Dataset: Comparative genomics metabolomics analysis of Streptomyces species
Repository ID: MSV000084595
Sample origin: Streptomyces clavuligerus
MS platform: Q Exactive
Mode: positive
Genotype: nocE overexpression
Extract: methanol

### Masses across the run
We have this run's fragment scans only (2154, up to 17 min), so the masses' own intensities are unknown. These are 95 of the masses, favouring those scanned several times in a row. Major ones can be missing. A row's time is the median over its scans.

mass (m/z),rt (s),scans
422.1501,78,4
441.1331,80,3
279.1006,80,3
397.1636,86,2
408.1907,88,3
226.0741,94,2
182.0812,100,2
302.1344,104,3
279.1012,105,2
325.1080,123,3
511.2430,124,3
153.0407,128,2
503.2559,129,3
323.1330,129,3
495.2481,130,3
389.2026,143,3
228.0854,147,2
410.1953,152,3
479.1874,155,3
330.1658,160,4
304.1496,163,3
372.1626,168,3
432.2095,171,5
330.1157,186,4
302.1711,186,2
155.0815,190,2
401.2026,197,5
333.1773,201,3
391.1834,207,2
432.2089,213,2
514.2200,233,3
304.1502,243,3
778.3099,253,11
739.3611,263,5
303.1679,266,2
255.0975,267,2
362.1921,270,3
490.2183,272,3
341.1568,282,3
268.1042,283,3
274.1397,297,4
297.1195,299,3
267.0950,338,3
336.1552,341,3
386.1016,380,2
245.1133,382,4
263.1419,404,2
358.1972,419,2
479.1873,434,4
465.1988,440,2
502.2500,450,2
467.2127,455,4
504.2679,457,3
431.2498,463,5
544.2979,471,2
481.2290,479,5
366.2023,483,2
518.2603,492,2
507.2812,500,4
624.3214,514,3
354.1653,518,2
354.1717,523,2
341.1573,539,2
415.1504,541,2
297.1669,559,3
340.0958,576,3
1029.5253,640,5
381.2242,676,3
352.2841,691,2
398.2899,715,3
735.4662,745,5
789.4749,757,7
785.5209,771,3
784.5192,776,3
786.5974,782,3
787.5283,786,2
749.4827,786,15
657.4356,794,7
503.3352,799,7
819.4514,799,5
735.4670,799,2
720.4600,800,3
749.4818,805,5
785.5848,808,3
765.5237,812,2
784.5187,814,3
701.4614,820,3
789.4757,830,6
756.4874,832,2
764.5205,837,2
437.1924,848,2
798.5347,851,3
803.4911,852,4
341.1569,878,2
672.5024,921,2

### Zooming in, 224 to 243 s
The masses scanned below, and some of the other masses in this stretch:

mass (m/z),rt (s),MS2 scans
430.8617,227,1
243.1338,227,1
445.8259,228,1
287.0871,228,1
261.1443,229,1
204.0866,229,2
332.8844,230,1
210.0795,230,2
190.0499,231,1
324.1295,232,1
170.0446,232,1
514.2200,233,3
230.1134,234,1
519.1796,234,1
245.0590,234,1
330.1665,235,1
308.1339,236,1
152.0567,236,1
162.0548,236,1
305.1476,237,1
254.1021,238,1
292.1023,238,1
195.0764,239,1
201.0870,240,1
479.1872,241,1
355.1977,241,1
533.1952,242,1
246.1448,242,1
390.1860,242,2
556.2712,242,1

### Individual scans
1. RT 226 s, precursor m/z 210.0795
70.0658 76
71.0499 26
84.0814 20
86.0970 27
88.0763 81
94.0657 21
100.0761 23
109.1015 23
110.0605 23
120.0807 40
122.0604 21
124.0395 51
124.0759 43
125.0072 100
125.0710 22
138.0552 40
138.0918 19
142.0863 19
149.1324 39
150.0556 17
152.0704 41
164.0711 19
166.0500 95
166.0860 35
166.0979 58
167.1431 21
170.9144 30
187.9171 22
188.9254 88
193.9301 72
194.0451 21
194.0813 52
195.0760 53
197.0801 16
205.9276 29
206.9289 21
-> Ion formula probably C7H16NO4S+. This scan alone may not settle the call. Some main peaks are unassigned, so the spectrum may be mixed.

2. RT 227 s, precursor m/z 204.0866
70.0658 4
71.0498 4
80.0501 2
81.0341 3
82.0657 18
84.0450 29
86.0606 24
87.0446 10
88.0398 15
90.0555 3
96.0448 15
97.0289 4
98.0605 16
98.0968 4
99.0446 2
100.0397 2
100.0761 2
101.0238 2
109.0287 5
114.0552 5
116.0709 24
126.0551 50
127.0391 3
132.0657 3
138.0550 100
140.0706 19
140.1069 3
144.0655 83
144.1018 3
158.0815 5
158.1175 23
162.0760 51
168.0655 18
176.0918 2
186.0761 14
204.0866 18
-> Ion C8H14NO5+, likely [M+H]+ of C8H13NO5; structure open.
Structure candidates for C8H13NO5 [M+H]+, most likely first:
0.11 N2-Acetyl-aminoadipate, CC(=O)NC(CCCC(=O)O)C(=O)O
0.89 none of these
Assigned peaks:
82.0657 C5H8N+
84.0450 C4H6NO+
86.0606 C4H8NO+
87.0446 C4H7O2+
88.0398 C3H6NO2+
96.0448 C5H6NO+
97.0289 C5H5O2+
98.0605 C5H8NO+
109.0287 C6H5O2+
114.0552 C5H8NO2+ loss of C3H6O3
116.0709 C5H10NO2+ loss of C3H4O3
126.0551 C6H8NO2+ loss of C2H6O3
138.0550 C7H8NO2+
140.0706 C7H10NO2+ loss of CH2O2 + H2O
144.0655 C6H10NO3+ loss of C2H4O2
158.0815 C7H12NO3+ loss of CH2O2
162.0760 C6H12NO4+ loss of C2H2O
168.0655 C8H10NO3+ loss of 2 H2O
186.0761 C8H12NO4+ loss of H2O
204.0866 C8H14NO5+ (precursor)

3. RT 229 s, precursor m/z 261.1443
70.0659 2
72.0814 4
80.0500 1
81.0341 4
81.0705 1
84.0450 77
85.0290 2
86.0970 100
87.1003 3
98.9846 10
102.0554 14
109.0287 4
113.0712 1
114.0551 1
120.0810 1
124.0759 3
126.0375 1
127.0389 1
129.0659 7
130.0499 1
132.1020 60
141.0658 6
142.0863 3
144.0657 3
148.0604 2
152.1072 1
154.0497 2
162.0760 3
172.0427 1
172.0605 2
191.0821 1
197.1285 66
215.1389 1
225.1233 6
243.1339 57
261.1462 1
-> Ion C11H21N2O5+, likely [M+H]+ of C11H20N2O5; structure open.
Structure candidates for C11H20N2O5 [M+H]+, most likely first:
0.43 glutamylisoleucine, CCC(C)C(NC(=O)C(N)CCC(=O)O)C(=O)O
0.03 Glu-Leu, CC(C)CC(NC(=O)C(N)CCC(=O)O)C(=O)O
0.03 gamma-Glu-Ile, CCC(C)C(NC(=O)CCC(N)C(=O)O)C(=O)O
0.51 none of these
Assigned peaks:
81.0341 C5H5O+
84.0450 C4H6NO+
86.0970 C5H12N+
102.0554 C4H8NO2+
109.0287 C6H5O2+
129.0659 C5H9N2O2+
132.1020 C6H14NO2+
141.0658 C6H9N2O2+
197.1285 C10H17N2O2+ loss of CH2O2 + H2O
225.1233 C11H17N2O3+ loss of 2 H2O
243.1339 C11H19N2O4+ loss of H2O
261.1462 C11H21N2O5+ (precursor)

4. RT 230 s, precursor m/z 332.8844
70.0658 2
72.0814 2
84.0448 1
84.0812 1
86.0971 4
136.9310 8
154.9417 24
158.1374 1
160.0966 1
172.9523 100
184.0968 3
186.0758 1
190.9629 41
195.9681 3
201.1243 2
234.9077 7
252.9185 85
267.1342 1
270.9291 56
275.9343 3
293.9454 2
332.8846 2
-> Likely inorganic or metal-containing ion.

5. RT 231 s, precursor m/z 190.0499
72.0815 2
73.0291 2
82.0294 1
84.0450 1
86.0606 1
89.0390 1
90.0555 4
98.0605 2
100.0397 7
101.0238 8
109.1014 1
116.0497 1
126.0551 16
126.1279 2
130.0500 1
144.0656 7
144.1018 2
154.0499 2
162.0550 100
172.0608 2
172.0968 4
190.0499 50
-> Ion C10H8NO3+, likely [M+H]+ of C10H7NO3; structure open.
Structure candidates for C10H7NO3 [M+H]+, most likely first:
0.30 Kynurenic acid, O=C(O)c1cc(=O)c2ccccc2[nH]1
0.05 8-hydroxy-2-quinolinecarboxylic acid, O=C(O)c1ccc2cccc(O)c2n1
0.65 none of these
Assigned peaks:
101.0238 C4H5O3+ loss of C6H3N
162.0550 C9H8NO2+ loss of CO
190.0499 C10H8NO3+ (precursor)

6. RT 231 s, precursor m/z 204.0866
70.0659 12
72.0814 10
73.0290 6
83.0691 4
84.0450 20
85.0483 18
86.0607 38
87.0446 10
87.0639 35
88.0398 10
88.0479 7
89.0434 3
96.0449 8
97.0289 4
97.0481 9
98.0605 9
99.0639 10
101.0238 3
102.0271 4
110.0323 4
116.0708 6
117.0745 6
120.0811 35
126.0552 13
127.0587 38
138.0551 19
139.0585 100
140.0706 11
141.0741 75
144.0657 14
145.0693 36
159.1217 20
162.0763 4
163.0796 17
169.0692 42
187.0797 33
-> Ion formula probably C8H14NO5+. This scan alone may not settle the call. Some main peaks are unassigned, so the spectrum may be mixed.

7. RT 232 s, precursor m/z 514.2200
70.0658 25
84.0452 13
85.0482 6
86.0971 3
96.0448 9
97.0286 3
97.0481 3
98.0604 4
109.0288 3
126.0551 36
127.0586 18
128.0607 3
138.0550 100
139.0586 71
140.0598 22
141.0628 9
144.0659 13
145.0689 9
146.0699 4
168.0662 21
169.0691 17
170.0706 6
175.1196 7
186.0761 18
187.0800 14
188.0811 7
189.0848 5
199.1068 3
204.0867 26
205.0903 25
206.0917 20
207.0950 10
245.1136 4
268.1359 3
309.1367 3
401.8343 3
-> Low-mass fragments fit 168.0662 C8H10NO3+, 144.0659 C6H10NO3+, 138.0550 C7H8NO2+, 126.0551 C6H8NO2+, 96.0448 C5H6NO+, 70.0658 C4H8N+. Commonly read as 70.0658 (proline immonium), though other structures fit. No confident formula. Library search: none.

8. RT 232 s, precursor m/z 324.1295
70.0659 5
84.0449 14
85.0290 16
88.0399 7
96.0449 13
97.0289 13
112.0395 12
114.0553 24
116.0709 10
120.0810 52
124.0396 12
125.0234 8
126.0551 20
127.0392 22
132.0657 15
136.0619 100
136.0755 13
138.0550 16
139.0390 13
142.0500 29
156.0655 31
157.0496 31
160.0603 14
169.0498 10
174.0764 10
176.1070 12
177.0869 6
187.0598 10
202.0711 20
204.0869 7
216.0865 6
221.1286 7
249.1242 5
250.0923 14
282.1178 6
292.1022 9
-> Ion formula probably C12H22NO9+.
Assigned peaks:
70.0659 C4H8N+
84.0449 C4H6NO+
85.0290 C4H5O2+
88.0399 C3H6NO2+
96.0449 C5H6NO+
97.0289 C5H5O2+
112.0395 C5H6NO2+
114.0553 C5H8NO2+
116.0709 C5H10NO2+
120.0810 C8H10N+
124.0396 C6H6NO2+
125.0234 C6H5O3+
126.0551 C6H8NO2+
127.0392 C6H7O3+
132.0657 C5H10NO3+
136.0755 C8H10NO+
138.0550 C7H8NO2+
139.0390 C7H7O3+
142.0500 C6H8NO3+
156.0655 C7H10NO3+
157.0496 C7H9O4+
160.0603 C6H10NO4+
169.0498 C8H9O4+
174.0764 C7H12NO4+
176.1070 C11H14NO+
187.0598 C8H11O5+
202.0711 C8H12NO5+
204.0869 C8H14NO5+
216.0865 C9H14NO5+
250.0923 C9H16NO7+ loss of C3H6O2

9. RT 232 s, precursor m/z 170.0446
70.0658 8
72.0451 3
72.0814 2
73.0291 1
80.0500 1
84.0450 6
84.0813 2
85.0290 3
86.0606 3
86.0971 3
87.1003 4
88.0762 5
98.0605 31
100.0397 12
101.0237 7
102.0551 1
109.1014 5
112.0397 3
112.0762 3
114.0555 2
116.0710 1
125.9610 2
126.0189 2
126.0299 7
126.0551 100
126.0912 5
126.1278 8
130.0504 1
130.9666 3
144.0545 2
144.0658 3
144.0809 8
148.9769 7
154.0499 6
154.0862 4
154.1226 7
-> Composition C7H8NO4+; not identified further.
Assigned peaks:
70.0658 C4H8N+ loss of C3O4
84.0450 C4H6NO+ loss of C3H2O3
98.0605 C5H8NO+ loss of C2O3
100.0397 C4H6NO2+ loss of C3H2O2
101.0237 C4H5O3+ loss of C3H3NO
126.0551 C6H8NO2+ loss of CO2

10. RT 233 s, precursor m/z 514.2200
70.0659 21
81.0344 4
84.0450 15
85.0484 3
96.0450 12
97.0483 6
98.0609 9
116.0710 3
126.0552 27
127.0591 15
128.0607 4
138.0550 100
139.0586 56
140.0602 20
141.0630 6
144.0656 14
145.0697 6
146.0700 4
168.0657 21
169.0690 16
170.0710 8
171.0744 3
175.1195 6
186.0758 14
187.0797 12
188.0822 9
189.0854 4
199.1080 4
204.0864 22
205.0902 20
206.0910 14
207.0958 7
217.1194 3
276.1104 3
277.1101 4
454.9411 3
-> Low-mass fragments fit 168.0657 C8H10NO3+, 144.0656 C6H10NO3+, 138.0550 C7H8NO2+, 126.0552 C6H8NO2+, 96.0450 C5H6NO+, 84.0450 C4H6NO+. Commonly read as 84.0450 (glutamate or glutamine fragment), though other structures fit. No confident formula. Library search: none.

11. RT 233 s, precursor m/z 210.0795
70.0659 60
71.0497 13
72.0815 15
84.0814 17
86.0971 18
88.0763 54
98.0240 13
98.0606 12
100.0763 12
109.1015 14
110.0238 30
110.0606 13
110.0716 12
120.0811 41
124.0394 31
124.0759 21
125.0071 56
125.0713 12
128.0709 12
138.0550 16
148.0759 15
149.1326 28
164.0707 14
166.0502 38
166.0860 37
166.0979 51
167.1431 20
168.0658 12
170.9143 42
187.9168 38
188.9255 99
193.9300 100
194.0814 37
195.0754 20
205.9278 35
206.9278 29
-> Ion formula probably C7H16NO4S+. This scan alone may not settle the call. Some main peaks are unassigned, so the spectrum may be mixed.

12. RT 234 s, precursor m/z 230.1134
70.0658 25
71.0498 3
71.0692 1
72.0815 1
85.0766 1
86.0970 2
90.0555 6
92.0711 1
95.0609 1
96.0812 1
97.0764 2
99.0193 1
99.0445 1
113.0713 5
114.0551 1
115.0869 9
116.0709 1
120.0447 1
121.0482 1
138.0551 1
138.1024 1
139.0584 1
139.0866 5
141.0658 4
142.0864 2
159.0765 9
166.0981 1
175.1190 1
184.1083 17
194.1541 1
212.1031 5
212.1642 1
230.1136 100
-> Composition C9H16N3O4+; not identified further. Likely class: Carboxylic acids and derivatives.
Assigned peaks:
70.0658 C4H8N+
71.0498 C4H7O+
72.0815 C4H10N+
86.0970 C5H12N+
90.0555 C3H8NO2+
96.0812 C6H10N+
97.0764 C5H9N2+
99.0193 C3H3N2O2+
113.0713 C5H9N2O+
115.0869 C5H11N2O+
116.0709 C5H10NO2+
139.0866 C7H11N2O+ loss of C2H5NO3
141.0658 C6H9N2O2+ loss of C3H7NO2
142.0864 C7H12NO2+ loss of C2H4N2O2
159.0765 C6H11N2O3+ loss of C3H5NO
184.1083 C8H14N3O2+ loss of CH2O2
212.1031 C9H14N3O3+ loss of H2O
230.1136 C9H16N3O4+ (precursor)

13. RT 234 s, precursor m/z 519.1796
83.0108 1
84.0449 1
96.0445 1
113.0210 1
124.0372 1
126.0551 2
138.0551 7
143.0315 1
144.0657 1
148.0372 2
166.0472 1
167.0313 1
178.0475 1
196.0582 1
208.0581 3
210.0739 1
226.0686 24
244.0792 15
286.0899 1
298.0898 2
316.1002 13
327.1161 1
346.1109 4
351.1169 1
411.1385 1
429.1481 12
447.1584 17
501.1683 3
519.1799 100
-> Likely (NAG)(NAM)-None, CC(=O)NC1C(OC2C(CO)OC(O)C(NC(C)=O)C2OC(C)C(=O)O)OC(CO)C(O)C1O (C19H32N2O13, [M+Na]+). Likely class: Organooxygen compounds.
Structure candidates for C19H32N2O13 [M+Na]+, most likely first:
0.75 (NAG)(NAM)-None, CC(=O)NC1C(OC2C(CO)OC(O)C(NC(C)=O)C2OC(C)C(=O)O)OC(CO)C(O)C1O
0.10 CC(=O)NC(C=O)C(OC(C)C(=O)O)C(OC1OC(CO)C(O)C(O)C1NC(C)=O)C(O)CO
0.03 beta-MurNAc-(1->4)-GlcpNAc, CC(=O)NC1C(O)OC(CO)C(OC2OC(CO)C(O)C(OC(C)C(=O)O)C2NC(C)=O)C1O
0.12 none of these
Assigned peaks:
126.0551 C6H8NO2+
138.0551 C7H8NO2+
143.0315 C4H8NaO4+
144.0657 C6H10NO3+
148.0372 C6H7NNaO2+
166.0472 C6H9NNaO3+
167.0313 C6H8NaO4+
208.0581 C8H11NNaO4+
226.0686 C8H13NNaO5+
244.0792 C8H15NNaO6+
298.0898 C11H17NNaO7+
316.1002 C11H19NNaO8+
346.1109 C12H21NNaO9+
411.1385 C16H24N2NaO9+
429.1481 C16H26N2NaO10+ loss of C3H6O3
447.1584 C16H28N2NaO11+ loss of C3H4O2
519.1799 C19H32N2NaO13+ (precursor)

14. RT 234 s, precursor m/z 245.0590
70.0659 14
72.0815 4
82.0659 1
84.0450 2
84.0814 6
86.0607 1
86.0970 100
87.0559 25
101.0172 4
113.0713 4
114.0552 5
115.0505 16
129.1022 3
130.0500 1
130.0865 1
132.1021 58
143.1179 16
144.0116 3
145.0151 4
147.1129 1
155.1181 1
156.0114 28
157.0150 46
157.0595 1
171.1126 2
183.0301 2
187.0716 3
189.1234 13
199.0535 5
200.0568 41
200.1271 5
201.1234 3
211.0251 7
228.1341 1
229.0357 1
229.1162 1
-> Ion C9H13N2O4S+, likely [M+H]+ of C9H12N2O4S; structure open.

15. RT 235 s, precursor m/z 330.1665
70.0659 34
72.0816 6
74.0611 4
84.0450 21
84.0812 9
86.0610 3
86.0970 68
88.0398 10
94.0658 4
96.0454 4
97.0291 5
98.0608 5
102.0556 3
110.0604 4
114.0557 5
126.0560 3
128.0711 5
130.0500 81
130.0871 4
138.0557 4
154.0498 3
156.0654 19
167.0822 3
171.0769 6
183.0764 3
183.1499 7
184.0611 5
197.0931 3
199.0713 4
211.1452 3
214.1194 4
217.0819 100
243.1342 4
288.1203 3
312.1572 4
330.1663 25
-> Composition C14H24N3O6+; not identified further.
Assigned peaks:
70.0659 C4H8N+
72.0816 C4H10N+
74.0611 C3H8NO+
84.0450 C4H6NO+
84.0812 C5H10N+
86.0970 C5H12N+
88.0398 C3H6NO2+
97.0291 C5H5O2+
98.0608 C5H8NO+
114.0557 C5H8NO2+
128.0711 C6H10NO2+
130.0500 C5H8NO3+
130.0871 C6H12NO2+
156.0654 C7H10NO3+
171.0769 C7H11N2O3+
183.1499 C10H19N2O+
184.0611 C8H10NO4+
217.0819 C8H13N2O5+
243.1342 C11H19N2O4+ loss of C3H5NO2
330.1663 C14H24N3O6+ (precursor)

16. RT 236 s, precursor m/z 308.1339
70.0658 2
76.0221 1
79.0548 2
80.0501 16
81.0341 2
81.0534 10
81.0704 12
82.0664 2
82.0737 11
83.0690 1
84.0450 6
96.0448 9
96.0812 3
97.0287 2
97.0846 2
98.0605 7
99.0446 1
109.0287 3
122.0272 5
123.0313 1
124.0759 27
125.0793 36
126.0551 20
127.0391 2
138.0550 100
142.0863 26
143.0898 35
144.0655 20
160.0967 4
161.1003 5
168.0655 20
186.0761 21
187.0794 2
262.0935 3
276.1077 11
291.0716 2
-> Ion C12H22NO8+, likely [M+H]+ of C12H21NO8; structure open.
Assigned peaks:
80.0501 C5H6N+
81.0704 C6H9+
84.0450 C4H6NO+
96.0448 C5H6NO+
98.0605 C5H8NO+
124.0759 C7H10NO+
126.0551 C6H8NO2+
138.0550 C7H8NO2+
142.0863 C7H12NO2+
144.0655 C6H10NO3+
168.0655 C8H10NO3+
186.0761 C8H12NO4+
276.1077 C11H18NO7+ loss of CH4O

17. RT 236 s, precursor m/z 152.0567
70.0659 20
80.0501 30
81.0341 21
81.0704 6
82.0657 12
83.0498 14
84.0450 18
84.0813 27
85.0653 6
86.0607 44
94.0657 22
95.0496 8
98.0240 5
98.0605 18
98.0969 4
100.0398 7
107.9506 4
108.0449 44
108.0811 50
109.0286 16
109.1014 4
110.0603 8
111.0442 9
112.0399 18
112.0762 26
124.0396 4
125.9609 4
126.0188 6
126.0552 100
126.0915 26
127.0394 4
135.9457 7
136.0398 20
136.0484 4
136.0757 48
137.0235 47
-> Composition C5H6N5O+; not identified further. This scan alone may not settle the call. Some main peaks are unassigned, so the spectrum may be mixed.

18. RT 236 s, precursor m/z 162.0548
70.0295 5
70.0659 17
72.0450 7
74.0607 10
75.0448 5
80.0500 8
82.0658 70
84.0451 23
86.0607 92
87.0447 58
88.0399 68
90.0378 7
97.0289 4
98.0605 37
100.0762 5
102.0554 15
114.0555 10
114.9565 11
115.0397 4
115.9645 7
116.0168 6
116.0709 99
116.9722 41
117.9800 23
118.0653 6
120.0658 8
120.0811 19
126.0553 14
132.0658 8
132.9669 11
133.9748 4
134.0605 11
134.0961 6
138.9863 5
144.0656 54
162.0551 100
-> Ion C9H8NO2+, likely [M+H]+ of C9H7NO2; structure open.

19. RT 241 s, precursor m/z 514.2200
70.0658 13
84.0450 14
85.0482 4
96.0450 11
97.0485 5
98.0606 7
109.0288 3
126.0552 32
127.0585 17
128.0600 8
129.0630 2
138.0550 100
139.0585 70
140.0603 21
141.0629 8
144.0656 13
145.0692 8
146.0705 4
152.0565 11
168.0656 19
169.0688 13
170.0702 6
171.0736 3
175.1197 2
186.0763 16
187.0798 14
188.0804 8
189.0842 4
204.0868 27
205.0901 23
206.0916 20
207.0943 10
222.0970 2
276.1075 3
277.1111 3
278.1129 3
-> Low-mass fragments fit 168.0656 C8H10NO3+, 144.0656 C6H10NO3+, 138.0550 C7H8NO2+, 126.0552 C6H8NO2+, 98.0606 C5H8NO+, 96.0450 C5H6NO+, 84.0450 C4H6NO+, 70.0658 C4H8N+. No confident formula. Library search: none.

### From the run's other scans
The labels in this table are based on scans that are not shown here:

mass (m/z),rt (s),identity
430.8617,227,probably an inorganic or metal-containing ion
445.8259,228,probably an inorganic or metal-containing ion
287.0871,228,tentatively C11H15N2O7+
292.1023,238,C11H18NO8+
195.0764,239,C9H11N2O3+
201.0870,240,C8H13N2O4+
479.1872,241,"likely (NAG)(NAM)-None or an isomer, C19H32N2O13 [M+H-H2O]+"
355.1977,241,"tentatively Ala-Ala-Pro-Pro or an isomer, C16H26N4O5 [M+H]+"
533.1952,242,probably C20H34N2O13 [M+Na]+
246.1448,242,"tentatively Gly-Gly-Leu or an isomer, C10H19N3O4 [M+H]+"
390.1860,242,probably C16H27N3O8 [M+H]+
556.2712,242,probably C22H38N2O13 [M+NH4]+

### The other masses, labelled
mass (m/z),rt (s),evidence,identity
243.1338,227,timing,probably [M+H-H2O]+ of the molecule that gives 261.1443 (C11H20N2O5)
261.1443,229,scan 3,probably C11H20N2O5 [M+H]+
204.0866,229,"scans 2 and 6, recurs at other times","probably C8H13NO5 [M+H]+ (perhaps background, or a peak's tail)"
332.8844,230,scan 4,probably an inorganic or metal-containing ion
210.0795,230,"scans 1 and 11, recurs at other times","tentatively C7H16NO4S+ (the spectrum may be mixed) (perhaps background, or a peak's tail)"
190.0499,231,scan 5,probably C10H7NO3 [M+H]+
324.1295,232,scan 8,tentatively C12H22NO9+
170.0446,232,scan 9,C7H8NO4+
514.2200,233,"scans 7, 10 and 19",not assigned
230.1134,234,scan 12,C9H16N3O4+
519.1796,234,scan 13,"likely (NAG)(NAM)-None, C19H32N2O13 [M+Na]+"
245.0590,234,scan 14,probably C9H12N2O4S [M+H]+
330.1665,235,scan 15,C14H24N3O6+
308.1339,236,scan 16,probably C12H21NO8 [M+H]+
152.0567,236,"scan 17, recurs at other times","probably C5H6N5O+ (the spectrum may be mixed) (perhaps background, or a peak's tail)"
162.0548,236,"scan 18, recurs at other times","probably C9H7NO2 [M+H]+ (perhaps background, or a peak's tail)"
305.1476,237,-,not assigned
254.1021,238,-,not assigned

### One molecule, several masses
- At 229 s, 2 masses probably come from one molecule, C11H20N2O5: 261.1443 [M+H]+ and 243.1338 [M+H-H2O]+.